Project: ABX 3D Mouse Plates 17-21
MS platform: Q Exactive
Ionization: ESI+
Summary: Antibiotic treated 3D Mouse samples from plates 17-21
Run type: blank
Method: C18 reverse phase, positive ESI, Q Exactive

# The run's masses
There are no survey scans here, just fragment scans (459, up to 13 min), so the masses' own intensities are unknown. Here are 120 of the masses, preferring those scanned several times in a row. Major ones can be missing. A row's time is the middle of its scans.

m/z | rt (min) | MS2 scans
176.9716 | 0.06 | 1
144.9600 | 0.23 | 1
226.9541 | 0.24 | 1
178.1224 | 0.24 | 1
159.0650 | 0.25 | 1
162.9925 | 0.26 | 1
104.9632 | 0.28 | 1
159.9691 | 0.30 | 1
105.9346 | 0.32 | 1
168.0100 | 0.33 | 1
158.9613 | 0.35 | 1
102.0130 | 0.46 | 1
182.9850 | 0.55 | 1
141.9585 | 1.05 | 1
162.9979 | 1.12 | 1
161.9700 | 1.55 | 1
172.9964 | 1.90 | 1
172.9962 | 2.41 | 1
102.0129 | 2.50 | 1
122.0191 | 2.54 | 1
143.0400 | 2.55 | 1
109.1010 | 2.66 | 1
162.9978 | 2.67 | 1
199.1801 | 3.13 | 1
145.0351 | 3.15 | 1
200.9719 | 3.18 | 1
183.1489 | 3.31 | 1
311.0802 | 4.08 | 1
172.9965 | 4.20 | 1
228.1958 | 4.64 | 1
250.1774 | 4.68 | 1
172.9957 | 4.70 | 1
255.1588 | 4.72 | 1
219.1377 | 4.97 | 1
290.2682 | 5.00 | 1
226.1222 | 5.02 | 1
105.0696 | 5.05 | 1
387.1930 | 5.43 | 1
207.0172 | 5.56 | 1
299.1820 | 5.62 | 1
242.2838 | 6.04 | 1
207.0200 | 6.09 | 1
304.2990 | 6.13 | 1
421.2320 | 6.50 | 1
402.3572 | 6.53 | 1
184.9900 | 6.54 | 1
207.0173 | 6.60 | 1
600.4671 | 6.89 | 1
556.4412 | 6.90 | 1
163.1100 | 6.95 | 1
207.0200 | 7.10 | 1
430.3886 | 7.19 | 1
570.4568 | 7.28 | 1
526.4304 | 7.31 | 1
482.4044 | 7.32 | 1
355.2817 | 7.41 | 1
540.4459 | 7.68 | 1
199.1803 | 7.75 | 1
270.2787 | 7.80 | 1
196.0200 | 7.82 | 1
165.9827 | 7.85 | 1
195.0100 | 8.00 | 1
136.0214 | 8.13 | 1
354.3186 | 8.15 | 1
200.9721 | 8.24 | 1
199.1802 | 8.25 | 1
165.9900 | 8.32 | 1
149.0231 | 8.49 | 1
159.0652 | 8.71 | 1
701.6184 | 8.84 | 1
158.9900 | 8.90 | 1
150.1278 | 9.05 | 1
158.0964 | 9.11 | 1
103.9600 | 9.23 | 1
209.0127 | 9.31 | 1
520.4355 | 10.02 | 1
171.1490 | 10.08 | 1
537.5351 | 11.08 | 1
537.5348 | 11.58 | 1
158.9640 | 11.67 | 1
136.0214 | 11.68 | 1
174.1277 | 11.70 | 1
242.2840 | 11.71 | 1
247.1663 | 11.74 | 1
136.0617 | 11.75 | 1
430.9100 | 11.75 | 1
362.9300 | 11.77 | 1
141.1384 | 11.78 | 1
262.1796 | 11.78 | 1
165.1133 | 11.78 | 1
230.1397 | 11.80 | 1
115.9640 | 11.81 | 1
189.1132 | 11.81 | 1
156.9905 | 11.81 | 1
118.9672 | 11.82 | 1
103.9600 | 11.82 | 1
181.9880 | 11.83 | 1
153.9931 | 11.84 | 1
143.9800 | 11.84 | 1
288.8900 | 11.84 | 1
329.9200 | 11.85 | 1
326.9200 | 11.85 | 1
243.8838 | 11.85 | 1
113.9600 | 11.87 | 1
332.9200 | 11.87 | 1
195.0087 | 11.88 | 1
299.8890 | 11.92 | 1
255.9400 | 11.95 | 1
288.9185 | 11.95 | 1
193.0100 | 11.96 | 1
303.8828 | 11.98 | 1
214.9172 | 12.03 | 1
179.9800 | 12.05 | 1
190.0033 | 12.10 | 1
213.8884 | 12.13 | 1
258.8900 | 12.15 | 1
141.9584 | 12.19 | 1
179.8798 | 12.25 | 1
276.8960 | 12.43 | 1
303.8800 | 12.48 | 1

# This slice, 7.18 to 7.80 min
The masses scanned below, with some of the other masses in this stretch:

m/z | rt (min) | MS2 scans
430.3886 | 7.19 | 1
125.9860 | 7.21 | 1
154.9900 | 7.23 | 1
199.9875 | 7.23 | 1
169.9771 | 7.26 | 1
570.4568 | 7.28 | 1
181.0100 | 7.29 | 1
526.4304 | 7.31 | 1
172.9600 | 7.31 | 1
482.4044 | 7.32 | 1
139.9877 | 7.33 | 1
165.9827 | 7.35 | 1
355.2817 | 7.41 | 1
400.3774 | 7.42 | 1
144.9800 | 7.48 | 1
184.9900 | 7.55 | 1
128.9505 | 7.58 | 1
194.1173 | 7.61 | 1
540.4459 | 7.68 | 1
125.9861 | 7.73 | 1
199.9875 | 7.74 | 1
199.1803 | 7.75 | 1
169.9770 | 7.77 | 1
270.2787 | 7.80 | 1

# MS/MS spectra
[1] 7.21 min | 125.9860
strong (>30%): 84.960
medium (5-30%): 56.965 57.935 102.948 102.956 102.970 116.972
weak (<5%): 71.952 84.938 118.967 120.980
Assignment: Reads as inorganic or metal-containing ion. (p = 0.80)

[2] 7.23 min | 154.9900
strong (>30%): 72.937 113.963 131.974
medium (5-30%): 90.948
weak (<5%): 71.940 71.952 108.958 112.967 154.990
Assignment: Reads as inorganic or metal-containing ion. (p = 0.80)

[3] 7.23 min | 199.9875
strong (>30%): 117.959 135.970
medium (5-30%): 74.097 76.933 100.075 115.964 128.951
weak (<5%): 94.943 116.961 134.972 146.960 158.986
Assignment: Reads as inorganic or metal-containing ion. (p = 0.80)

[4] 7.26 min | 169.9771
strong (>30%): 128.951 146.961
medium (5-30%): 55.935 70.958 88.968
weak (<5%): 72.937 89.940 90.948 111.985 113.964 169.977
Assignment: Reads as inorganic or metal-containing ion. (p = 0.80)

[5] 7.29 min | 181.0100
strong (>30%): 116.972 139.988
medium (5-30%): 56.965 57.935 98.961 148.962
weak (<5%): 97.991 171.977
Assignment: Reads as inorganic or metal-containing ion. (p = 0.80)

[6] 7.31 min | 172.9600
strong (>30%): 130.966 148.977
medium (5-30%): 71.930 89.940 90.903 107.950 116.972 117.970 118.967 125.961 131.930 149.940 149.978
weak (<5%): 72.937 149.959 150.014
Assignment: Reads as inorganic or metal-containing ion. (p = 0.80)

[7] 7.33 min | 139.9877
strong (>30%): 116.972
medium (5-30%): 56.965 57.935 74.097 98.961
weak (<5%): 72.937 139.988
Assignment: Reads as inorganic or metal-containing ion. (p = 0.80)

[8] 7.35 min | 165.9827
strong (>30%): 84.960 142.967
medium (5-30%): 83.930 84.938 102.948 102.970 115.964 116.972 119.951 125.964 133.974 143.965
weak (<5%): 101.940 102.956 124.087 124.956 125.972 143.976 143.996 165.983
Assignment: Reads as inorganic or metal-containing ion. (p = 0.80)

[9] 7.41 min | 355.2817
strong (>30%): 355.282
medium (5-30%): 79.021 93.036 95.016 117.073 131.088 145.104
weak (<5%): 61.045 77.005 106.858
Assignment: Ion formula C19H40NaO4+; adduct and structure open. This ion alone may not settle the call.

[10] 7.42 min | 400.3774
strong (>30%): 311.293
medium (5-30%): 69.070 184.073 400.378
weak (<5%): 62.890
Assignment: Tentative composition C24H50NO3+. (p = 0.62).
Ranked candidates for C24H50NO3 [M]+:
  0.26 2-hydroxyethyl-dimethyl-(2-octadecanoyloxyethyl)azanium, CCCCCCCCCCCCCCCCCC(=O)OCC[N+](C)(C)CCO
  0.74 other
Peaks:
  69.070 C5H9+
  311.293 C20H39O2+ loss of C4H11NO
  400.378 precursor

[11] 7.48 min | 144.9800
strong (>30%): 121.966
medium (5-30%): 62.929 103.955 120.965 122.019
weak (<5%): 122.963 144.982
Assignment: Reads as inorganic or metal-containing ion. (p = 0.80)

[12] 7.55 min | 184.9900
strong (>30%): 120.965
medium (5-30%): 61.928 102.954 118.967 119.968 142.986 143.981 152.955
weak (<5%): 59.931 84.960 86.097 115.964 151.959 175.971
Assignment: Reads as inorganic or metal-containing ion. (p = 0.80)

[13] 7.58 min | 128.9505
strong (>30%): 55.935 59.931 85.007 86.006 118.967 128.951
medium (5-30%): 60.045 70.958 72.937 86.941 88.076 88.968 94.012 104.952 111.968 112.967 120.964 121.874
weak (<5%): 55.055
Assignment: Reads as inorganic or metal-containing ion. (p = 0.80)

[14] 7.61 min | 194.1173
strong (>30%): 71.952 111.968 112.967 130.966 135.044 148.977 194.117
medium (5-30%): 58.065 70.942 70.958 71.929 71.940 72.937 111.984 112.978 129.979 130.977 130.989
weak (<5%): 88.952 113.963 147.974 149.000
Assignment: Ion formula C11H16NO2+; adduct and structure open. Some main peaks are unassigned, so the spectrum may be mixed.

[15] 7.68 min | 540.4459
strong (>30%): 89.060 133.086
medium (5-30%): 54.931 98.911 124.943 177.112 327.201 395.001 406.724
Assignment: [M+NH4]+ of C28H58O8; a weak lead is CCCCCCCCCCCCCCOCCOCCOCCOCCOCCOCCOCCO or something close to it. (p = 0.59). Likely class: Organooxygen compounds.
Peaks:
  327.201 C14H31O8+

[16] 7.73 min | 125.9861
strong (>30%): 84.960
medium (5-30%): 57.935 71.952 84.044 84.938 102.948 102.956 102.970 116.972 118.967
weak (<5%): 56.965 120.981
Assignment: Reads as inorganic or metal-containing ion. (p = 0.80)

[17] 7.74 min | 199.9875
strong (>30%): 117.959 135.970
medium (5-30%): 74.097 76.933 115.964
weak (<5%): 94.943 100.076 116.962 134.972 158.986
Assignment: Reads as inorganic or metal-containing ion. (p = 0.80)

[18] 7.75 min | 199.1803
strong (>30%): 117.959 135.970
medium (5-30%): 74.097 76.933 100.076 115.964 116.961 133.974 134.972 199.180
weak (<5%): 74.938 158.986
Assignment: Ion C11H23N2O+, likely [M+H]+ of C11H22N2O; structure open. Some main peaks are unassigned, so the spectrum may be mixed.

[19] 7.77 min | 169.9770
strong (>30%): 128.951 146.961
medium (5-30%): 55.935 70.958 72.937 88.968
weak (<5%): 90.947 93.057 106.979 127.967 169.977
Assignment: Reads as inorganic or metal-containing ion. (p = 0.80)

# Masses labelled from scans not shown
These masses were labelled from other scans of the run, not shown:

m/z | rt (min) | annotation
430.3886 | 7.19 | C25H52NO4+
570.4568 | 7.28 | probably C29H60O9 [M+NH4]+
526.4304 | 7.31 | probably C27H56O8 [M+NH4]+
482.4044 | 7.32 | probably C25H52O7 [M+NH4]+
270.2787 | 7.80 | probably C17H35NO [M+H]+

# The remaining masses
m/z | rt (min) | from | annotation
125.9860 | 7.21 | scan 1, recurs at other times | probably an inorganic or metal-containing ion (perhaps background, or a peak's tail)
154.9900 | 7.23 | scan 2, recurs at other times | probably an inorganic or metal-containing ion (perhaps background, or a peak's tail)
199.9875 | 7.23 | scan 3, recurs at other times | probably an inorganic or metal-containing ion (perhaps background, or a peak's tail)
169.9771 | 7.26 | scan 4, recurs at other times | probably an inorganic or metal-containing ion (perhaps background, or a peak's tail)
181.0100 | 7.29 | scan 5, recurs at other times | probably an inorganic or metal-containing ion (perhaps background, or a peak's tail)
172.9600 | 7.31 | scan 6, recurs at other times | probably an inorganic or metal-containing ion (perhaps background, or a peak's tail)
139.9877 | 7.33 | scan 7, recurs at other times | probably an inorganic or metal-containing ion (perhaps background, or a peak's tail)
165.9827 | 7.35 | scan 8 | probably an inorganic or metal-containing ion
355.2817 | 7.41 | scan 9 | probably C19H40NaO4+
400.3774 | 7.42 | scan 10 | tentatively C24H50NO3+
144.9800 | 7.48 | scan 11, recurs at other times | probably an inorganic or metal-containing ion (perhaps background, or a peak's tail)
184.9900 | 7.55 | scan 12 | probably an inorganic or metal-containing ion
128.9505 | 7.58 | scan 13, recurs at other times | probably an inorganic or metal-containing ion (perhaps background, or a peak's tail)
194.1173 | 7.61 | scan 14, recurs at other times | probably C11H16NO2+ (the spectrum may be mixed) (perhaps background, or a peak's tail)
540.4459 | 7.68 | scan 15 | tentatively CCCCCCCCCCCCCCOCCOCCOCCOCCOCCOCCOCCO or an isomer, C28H58O8 [M+NH4]+, usually a lab contaminant
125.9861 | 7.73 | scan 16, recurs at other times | probably an inorganic or metal-containing ion (perhaps background, or a peak's tail)
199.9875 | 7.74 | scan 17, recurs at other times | probably an inorganic or metal-containing ion (perhaps background, or a peak's tail)
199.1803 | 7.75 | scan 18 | probably C11H22N2O [M+H]+ (the spectrum may be mixed)
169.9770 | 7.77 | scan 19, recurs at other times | probably an inorganic or metal-containing ion (perhaps background, or a peak's tail)